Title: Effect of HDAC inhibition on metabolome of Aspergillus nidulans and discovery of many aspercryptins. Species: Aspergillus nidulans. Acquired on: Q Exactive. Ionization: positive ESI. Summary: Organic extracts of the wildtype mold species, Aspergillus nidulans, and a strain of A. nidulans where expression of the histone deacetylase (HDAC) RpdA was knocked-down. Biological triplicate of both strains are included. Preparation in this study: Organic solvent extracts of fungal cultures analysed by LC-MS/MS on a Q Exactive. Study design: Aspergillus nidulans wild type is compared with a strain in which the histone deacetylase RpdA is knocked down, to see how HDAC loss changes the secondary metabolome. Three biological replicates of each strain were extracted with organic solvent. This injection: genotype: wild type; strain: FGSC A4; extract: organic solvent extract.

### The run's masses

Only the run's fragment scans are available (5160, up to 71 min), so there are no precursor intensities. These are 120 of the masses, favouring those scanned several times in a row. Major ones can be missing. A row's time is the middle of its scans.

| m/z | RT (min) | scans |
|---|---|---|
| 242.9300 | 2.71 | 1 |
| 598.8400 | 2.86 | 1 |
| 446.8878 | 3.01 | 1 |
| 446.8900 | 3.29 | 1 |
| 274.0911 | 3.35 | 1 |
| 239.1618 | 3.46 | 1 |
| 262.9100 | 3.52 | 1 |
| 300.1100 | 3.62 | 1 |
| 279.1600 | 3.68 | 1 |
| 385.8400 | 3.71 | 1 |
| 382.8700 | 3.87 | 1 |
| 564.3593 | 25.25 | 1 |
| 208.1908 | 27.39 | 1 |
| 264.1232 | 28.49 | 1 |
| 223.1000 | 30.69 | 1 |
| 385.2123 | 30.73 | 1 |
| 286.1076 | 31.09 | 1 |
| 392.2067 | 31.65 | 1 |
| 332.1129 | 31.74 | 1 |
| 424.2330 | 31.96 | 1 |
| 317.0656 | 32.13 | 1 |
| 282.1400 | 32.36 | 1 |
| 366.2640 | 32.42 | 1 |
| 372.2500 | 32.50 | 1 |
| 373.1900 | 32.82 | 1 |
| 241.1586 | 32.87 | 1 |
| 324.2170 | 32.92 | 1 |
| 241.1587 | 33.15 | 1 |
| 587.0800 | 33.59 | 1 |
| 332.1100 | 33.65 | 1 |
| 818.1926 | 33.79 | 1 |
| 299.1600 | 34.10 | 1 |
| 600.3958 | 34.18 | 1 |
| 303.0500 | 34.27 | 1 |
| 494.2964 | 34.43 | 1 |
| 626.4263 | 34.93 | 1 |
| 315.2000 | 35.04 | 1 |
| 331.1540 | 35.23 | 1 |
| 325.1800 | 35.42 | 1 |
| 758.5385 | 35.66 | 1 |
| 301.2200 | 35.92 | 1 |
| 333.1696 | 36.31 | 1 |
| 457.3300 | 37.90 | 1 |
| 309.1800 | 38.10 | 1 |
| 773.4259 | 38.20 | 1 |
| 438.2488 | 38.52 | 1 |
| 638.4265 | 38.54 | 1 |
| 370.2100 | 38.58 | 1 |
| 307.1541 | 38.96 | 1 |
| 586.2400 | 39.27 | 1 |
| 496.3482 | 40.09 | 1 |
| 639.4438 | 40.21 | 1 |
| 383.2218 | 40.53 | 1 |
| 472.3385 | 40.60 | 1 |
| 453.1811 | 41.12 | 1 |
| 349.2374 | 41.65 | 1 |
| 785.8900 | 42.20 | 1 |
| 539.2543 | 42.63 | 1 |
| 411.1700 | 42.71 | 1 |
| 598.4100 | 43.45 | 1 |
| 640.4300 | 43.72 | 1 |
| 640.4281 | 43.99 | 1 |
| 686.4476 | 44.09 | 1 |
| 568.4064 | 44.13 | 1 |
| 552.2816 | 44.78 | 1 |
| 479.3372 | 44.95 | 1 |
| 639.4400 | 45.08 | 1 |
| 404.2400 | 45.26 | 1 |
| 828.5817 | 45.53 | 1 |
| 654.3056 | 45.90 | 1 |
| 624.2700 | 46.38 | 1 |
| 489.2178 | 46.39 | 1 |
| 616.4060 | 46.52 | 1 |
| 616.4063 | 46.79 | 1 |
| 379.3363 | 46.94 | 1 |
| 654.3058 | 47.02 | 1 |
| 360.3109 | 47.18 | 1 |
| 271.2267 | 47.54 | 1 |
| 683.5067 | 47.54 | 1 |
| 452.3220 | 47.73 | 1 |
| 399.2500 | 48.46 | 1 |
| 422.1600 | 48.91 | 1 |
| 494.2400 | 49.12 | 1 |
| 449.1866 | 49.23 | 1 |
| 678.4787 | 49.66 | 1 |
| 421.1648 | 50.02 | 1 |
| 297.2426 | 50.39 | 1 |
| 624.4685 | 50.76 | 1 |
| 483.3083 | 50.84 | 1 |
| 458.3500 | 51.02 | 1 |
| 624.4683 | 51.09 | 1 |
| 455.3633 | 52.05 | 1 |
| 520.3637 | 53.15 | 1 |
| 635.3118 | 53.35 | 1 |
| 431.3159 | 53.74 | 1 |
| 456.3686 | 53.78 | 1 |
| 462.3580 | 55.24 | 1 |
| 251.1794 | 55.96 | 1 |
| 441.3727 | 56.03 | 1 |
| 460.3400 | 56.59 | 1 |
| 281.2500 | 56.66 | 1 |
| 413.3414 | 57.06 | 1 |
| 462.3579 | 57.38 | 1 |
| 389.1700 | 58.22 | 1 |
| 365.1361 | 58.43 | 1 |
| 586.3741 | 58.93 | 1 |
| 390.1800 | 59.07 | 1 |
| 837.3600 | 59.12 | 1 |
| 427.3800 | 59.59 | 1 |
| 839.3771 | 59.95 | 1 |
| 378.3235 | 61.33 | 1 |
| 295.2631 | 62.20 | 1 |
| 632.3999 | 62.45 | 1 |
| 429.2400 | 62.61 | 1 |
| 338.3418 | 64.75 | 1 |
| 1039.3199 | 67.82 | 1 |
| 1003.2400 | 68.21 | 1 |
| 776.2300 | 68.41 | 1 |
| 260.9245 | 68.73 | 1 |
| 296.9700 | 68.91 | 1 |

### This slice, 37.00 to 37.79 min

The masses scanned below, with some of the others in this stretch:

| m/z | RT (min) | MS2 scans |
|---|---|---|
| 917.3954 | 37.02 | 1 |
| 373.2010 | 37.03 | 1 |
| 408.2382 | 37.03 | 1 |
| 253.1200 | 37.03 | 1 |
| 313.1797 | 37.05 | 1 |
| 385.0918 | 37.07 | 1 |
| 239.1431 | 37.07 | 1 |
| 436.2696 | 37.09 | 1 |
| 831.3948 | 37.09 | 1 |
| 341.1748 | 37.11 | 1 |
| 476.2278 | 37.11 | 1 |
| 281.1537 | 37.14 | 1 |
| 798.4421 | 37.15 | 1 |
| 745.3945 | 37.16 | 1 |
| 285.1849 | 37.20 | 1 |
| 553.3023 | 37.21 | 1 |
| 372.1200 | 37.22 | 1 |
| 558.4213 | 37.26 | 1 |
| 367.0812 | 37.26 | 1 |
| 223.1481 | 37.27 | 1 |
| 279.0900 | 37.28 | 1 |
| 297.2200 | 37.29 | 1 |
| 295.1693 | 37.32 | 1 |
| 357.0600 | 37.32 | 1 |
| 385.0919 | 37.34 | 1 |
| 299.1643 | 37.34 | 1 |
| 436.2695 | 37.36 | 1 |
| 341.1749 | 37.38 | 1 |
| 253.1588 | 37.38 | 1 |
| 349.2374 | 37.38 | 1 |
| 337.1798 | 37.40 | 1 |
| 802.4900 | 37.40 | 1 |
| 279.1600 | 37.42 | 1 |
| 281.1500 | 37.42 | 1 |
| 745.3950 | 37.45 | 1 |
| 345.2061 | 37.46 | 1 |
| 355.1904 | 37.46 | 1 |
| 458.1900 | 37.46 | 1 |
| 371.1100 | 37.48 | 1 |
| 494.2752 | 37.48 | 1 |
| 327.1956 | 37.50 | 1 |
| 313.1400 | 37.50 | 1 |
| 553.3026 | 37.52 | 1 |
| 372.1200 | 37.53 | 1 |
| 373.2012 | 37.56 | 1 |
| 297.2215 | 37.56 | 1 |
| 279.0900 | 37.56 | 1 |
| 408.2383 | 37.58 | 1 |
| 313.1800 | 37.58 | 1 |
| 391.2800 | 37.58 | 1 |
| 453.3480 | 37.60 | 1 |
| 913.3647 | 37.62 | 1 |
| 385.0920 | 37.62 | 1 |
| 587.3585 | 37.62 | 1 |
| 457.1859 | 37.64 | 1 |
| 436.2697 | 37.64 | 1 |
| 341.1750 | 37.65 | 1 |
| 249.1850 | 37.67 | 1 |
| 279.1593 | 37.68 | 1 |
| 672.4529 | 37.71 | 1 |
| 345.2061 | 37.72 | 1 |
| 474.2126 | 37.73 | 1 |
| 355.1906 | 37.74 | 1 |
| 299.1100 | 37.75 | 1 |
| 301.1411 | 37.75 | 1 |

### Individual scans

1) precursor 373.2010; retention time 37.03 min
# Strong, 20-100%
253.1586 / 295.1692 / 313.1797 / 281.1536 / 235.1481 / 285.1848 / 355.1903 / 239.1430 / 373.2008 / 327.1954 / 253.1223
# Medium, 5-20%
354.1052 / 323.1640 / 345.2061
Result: Composition C22H29O5+; not identified further. Estimated probability 1.00.

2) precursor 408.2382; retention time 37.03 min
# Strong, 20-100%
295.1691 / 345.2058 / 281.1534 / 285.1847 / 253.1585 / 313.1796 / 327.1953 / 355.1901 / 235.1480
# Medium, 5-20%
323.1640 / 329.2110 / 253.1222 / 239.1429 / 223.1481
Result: C22H34NO6+; most likely C22H30O6 as [M+NH4]+. No structure assigned. Estimated probability 0.99.

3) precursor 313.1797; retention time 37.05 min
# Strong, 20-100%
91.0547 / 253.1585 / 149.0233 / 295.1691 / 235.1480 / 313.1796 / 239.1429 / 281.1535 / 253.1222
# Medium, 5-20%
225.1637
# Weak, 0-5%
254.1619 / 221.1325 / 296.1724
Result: Composition C20H25O3+; not identified further. Estimated probability 0.99.

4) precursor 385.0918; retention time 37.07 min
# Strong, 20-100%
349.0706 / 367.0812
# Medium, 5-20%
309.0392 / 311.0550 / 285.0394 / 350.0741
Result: C20H17O8+; most likely C20H16O8 as [M+H]+. No structure assigned. Estimated probability 0.96. Likely class: Anthracenes.
Ranked candidates for C20H16O8 [M+H]+: Nidurufin, CC12CCC(O)C(O1)c1c(cc3c(c1O)C(=O)c1c(O)cc(O)cc1C3=O)O2 0.08; CC12CC(O)CC(O1)c1c(cc3c(c1O)C(=O)c1c(O)cc(O)cc1C3=O)O2 (in silico) 0.05; CC12Oc3cc4c(c(O)c3C(CCC1O)O2)C(=O)c1c(O)cc(O)cc1C4=O (in silico) 0.04; none of these 0.83

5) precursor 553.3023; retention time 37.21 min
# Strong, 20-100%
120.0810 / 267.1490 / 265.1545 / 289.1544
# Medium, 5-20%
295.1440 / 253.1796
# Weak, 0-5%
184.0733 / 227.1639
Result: Tentative composition C30H41N4O6+. Estimated probability 0.51.

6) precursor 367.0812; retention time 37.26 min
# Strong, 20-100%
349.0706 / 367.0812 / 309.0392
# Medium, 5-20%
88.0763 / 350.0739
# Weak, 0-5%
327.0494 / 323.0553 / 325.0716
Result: C20H15O7+; most likely C20H14O7 as [M+H]+. No structure assigned. Estimated probability 0.80.
Ranked candidates for C20H14O7 [M+H]+: CC12CC=CC(O1)c1c(cc3c(c1O)C(=O)c1c(O)cc(O)cc1C3=O)O2 0.20; none of these 0.80

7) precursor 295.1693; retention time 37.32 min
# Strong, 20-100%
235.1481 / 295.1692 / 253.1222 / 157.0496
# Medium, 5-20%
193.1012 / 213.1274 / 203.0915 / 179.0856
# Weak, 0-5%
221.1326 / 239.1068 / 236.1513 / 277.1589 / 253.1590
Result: Composition C20H23O2+; not identified further. Estimated probability 1.00.

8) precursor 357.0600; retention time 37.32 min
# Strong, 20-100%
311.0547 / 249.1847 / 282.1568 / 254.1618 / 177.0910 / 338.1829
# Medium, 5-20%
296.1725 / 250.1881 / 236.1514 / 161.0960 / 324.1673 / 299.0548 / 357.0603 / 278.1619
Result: Losses from the precursor: CH2O2 to 311.0547.

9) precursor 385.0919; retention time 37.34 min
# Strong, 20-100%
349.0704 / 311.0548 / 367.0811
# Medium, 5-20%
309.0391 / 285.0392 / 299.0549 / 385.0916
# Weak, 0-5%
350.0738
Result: C20H17O8+; most likely C20H16O8 as [M+H]+. No structure assigned. Estimated probability 0.97.
Ranked candidates for C20H16O8 [M+H]+: Nidurufin, CC12CCC(O)C(O1)c1c(cc3c(c1O)C(=O)c1c(O)cc(O)cc1C3=O)O2 0.08; CC12CC(O)CC(O1)c1c(cc3c(c1O)C(=O)c1c(O)cc(O)cc1C3=O)O2 (in silico) 0.05; CC12Oc3cc4c(c(O)c3C(CCC1O)O2)C(=O)c1c(O)cc(O)cc1C4=O (in silico) 0.04; none of these 0.83

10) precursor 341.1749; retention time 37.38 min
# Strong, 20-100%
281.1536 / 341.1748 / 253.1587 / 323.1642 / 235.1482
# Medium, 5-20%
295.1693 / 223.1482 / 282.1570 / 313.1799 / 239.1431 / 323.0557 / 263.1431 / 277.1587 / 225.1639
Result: Composition C21H25O4+; not identified further. Estimated probability 1.00.

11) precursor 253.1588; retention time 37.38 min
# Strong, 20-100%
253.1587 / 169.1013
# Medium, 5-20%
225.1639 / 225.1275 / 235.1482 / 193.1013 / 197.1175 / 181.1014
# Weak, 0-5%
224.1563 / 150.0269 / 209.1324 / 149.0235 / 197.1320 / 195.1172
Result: Composition C18H21O+; not identified further. Estimated probability 1.00.

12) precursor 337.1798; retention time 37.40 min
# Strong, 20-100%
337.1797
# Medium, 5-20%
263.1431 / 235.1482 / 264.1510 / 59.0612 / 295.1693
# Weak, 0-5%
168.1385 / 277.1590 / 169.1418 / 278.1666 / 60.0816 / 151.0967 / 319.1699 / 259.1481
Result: Composition C22H25O3+; not identified further. Estimated probability 0.99.

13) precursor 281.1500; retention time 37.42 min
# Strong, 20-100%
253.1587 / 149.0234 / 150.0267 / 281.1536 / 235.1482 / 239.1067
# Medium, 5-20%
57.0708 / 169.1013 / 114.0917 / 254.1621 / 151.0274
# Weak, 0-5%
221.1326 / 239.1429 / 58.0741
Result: Low-mass fragments fit 169.1013 C13H13+, 114.0917 C6H12NO+, 57.0708 C4H9+.

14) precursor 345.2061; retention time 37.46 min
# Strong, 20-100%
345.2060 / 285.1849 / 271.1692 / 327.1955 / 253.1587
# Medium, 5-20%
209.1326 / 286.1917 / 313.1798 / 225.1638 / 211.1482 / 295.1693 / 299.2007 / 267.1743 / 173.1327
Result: Composition C21H29O4+; not identified further. Estimated probability 0.99.

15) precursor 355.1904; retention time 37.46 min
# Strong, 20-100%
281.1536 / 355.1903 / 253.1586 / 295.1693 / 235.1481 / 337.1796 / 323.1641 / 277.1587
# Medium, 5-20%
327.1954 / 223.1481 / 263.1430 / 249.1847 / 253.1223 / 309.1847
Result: Composition C22H27O4+; not identified further. Estimated probability 1.00.

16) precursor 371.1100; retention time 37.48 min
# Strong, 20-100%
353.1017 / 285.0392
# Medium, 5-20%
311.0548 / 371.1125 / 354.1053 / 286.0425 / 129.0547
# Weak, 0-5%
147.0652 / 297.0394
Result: Tentative composition C18H20NaO7+. This ion alone may not settle the call. Estimated probability 0.84.

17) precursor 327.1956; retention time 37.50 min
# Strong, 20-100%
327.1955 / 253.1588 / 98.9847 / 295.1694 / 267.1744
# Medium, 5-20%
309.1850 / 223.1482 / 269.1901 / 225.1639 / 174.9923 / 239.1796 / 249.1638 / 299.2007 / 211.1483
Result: Composition C21H27O3+; not identified further. Estimated probability 1.00.

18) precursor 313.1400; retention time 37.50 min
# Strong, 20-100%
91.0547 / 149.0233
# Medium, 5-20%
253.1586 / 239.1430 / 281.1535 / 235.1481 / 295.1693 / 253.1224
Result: Candidate ion formulas, none certain: C14H21N2O6+, score 0.12. Low-mass fragments fit 91.0547 C7H7+. Possible markers: 91.0547 (benzyl or tropylium).

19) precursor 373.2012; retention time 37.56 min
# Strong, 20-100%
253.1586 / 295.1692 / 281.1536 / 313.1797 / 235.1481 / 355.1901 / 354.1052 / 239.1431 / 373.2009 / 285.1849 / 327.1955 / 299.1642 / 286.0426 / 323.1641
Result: Composition C22H29O5+; not identified further. Estimated probability 1.00.

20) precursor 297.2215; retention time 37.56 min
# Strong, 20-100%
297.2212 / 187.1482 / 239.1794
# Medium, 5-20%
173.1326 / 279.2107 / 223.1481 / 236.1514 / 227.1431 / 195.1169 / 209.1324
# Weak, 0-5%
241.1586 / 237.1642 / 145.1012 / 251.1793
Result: Composition C21H29O+; not identified further. Estimated probability 0.99.

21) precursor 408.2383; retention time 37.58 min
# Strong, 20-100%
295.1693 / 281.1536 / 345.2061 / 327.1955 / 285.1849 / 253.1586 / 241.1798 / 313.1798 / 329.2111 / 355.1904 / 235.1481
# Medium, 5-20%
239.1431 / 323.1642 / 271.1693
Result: C22H34NO6+; most likely C22H30O6 as [M+NH4]+. No structure assigned. Estimated probability 0.99.

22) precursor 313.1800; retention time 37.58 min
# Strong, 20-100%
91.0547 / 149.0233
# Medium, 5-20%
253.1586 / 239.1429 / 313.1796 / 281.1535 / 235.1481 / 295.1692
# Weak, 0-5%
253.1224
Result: Composition C20H25O3+; not identified further. Estimated probability 0.99.

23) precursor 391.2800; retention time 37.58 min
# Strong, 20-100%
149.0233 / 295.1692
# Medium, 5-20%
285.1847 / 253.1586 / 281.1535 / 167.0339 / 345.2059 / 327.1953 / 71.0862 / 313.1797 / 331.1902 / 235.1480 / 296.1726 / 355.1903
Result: Low-mass fragments fit 71.0862 C5H11+.

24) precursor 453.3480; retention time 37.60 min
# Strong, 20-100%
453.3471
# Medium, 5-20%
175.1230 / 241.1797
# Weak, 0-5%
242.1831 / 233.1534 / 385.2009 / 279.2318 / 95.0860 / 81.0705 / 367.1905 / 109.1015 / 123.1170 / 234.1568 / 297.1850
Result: Low-mass fragments fit 123.1170 C9H15+, 109.1015 C8H13+, 95.0860 C7H11+, 81.0705 C6H9+.

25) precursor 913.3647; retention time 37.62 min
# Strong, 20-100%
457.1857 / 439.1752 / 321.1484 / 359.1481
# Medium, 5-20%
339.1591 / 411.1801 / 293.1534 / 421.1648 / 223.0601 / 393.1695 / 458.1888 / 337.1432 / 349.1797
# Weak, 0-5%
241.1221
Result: Composition C50H57O16+; not identified further. Estimated probability 0.93.

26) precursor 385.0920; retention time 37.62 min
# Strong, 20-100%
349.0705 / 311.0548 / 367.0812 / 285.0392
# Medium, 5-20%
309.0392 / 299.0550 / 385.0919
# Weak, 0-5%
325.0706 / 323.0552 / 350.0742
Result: Composition C20H17O8+; not identified further. Estimated probability 1.00.

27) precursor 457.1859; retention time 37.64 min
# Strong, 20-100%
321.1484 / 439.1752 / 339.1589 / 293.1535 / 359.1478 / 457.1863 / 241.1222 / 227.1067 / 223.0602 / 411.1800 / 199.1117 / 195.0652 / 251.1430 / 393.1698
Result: Composition C25H29O8+; not identified further. Estimated probability 1.00.

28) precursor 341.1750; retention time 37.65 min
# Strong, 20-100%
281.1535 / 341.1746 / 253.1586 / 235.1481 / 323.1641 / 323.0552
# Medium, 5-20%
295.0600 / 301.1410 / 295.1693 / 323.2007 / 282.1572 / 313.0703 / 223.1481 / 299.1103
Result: Composition C21H25O4+; not identified further. Estimated probability 1.00.

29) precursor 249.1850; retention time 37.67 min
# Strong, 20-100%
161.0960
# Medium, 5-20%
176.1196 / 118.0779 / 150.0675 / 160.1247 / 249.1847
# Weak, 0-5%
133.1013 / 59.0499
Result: Composition C16H25O2+; not identified further. Estimated probability 0.98.

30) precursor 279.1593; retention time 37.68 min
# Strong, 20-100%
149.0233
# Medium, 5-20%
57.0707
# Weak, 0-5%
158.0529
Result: C16H23O4+; most likely C16H22O4 as [M+H]+. No structure assigned. Estimated probability 1.00.

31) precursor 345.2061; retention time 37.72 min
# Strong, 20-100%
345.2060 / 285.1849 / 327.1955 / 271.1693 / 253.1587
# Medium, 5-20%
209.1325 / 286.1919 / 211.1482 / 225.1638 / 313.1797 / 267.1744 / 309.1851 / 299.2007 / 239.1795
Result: Composition C21H29O4+; not identified further. Estimated probability 0.99.

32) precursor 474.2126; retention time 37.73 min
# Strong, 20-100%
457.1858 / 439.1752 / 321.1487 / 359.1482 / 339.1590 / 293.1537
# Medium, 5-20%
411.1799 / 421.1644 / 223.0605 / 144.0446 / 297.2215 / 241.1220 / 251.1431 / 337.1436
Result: C25H32NO8+; most likely C25H28O8 as [M+NH4]+. No structure assigned. Estimated probability 0.98.
Ranked candidates for C25H28O8 [M+NH4]+: Dehydroaustinol, C=C1C2(C=CC(=O)OC2(C)C)CCC2(C)C13OC14C(=O)OC(C)(C(=C)C12C(=O)OC4C)C3O 0.18; Brasilianoid I, C=C1C2(C)OC(=O)C3(O)C(C)OC(=O)C13C1(C)CCC3(C=CC(=O)OC3(C)C)C(C)=C1C2=O 0.06; C=C1C2(C)CC3C4(C)OC(C5OC56C4=CC(=O)OC6(C)C)C3(C)C13C(=O)OC(C)C3(O)C2=O 0.03; none of these 0.73

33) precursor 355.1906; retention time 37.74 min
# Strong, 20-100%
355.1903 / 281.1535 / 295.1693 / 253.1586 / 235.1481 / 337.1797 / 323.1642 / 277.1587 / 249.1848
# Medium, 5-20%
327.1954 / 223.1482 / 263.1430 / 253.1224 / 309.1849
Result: Composition C22H27O4+; not identified further. Possibly formed in the source. Estimated probability 1.00.

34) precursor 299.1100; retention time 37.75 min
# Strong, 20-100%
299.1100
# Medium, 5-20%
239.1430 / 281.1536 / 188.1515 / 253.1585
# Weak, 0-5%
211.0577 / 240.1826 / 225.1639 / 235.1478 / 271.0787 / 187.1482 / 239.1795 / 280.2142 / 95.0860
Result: Losses from the precursor: C2H4 to 271.0787. Low-mass fragments fit 95.0860 C7H11+.

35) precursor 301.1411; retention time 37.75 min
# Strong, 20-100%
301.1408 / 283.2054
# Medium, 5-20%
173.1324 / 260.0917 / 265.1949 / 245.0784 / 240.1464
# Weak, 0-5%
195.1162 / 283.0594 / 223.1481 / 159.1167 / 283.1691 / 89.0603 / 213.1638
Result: Tentative composition C16H22NaO4+.

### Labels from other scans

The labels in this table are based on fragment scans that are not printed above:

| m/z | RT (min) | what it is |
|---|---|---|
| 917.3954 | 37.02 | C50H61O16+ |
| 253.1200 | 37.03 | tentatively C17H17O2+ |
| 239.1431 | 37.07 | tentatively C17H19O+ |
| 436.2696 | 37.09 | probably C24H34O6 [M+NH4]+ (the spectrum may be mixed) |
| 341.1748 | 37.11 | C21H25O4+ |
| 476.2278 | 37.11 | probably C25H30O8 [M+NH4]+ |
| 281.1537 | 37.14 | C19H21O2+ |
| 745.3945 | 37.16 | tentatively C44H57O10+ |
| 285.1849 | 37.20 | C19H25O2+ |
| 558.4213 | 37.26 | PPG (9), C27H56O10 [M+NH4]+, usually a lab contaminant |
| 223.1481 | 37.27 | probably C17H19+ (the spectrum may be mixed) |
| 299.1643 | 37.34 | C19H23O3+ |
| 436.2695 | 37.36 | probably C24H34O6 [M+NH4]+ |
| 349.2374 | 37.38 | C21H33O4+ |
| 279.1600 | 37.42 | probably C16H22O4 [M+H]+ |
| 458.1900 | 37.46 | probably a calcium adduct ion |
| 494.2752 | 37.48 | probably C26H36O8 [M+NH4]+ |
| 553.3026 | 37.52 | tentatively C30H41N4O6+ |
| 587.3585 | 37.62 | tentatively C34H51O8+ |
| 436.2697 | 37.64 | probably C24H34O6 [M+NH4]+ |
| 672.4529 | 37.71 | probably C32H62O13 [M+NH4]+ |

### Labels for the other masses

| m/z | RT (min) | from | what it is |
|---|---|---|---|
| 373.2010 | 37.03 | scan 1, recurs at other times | C22H29O5+ (perhaps background, or a peak's tail) |
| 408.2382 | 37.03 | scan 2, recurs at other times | probably C22H30O6 [M+NH4]+ (perhaps background, or a peak's tail) |
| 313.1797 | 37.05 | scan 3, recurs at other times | C20H25O3+ (perhaps background, or a peak's tail) |
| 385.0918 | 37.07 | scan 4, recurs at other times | probably C20H16O8 [M+H]+ (perhaps background, or a peak's tail) |
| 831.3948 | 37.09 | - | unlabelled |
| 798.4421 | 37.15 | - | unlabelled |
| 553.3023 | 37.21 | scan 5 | tentatively C30H41N4O6+ |
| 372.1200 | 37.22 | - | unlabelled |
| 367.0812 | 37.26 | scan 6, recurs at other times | probably C20H14O7 [M+H]+ (perhaps background, or a peak's tail) |
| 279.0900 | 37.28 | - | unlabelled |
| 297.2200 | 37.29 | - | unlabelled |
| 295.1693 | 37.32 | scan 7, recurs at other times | C20H23O2+ (perhaps background, or a peak's tail) |
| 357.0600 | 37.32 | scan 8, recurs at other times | unlabelled (perhaps background, or a peak's tail) |
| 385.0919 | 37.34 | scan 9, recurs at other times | probably C20H16O8 [M+H]+ (perhaps background, or a peak's tail) |
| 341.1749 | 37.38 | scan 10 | C21H25O4+ |
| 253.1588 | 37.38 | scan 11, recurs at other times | C18H21O+ (perhaps background, or a peak's tail) |
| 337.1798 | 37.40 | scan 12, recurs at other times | C22H25O3+ (perhaps background, or a peak's tail) |
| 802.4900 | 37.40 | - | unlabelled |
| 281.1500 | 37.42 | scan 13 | unlabelled |
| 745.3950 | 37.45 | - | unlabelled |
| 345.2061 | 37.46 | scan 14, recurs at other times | C21H29O4+ (perhaps background, or a peak's tail) |
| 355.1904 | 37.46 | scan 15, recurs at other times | C22H27O4+ (perhaps background, or a peak's tail) |
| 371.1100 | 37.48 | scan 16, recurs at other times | tentatively C18H20NaO7+ (perhaps background, or a peak's tail) |
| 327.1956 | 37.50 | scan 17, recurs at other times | C21H27O3+ (perhaps background, or a peak's tail) |
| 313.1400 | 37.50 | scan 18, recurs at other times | unlabelled (perhaps background, or a peak's tail) |
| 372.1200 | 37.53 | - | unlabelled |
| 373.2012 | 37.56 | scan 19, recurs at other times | C22H29O5+ (perhaps background, or a peak's tail) |
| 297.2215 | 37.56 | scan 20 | C21H29O+ |
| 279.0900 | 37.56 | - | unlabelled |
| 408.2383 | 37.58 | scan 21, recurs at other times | probably C22H30O6 [M+NH4]+ (perhaps background, or a peak's tail) |
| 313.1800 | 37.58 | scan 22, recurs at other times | C20H25O3+ (perhaps background, or a peak's tail) |
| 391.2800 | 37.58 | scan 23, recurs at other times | unlabelled (perhaps background, or a peak's tail) |
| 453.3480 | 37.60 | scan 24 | unlabelled |
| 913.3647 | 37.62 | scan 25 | C50H57O16+ |
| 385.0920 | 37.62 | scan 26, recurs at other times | C20H17O8+ (perhaps background, or a peak's tail) |
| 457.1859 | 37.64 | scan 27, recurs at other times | C25H29O8+ (perhaps background, or a peak's tail) |
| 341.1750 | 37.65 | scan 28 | C21H25O4+ |
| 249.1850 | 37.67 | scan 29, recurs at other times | C16H25O2+ (perhaps background, or a peak's tail) |
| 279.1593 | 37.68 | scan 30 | probably C16H22O4 [M+H]+ |
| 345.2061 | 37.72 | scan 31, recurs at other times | C21H29O4+ (perhaps background, or a peak's tail) |
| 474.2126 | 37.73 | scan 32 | probably C25H28O8 [M+NH4]+ |
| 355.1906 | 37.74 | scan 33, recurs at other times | C22H27O4+ (perhaps background, or a peak's tail) |
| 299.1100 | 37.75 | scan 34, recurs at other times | unlabelled (perhaps background, or a peak's tail) |
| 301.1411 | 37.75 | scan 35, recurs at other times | tentatively C16H22NaO4+ (perhaps background, or a peak's tail) |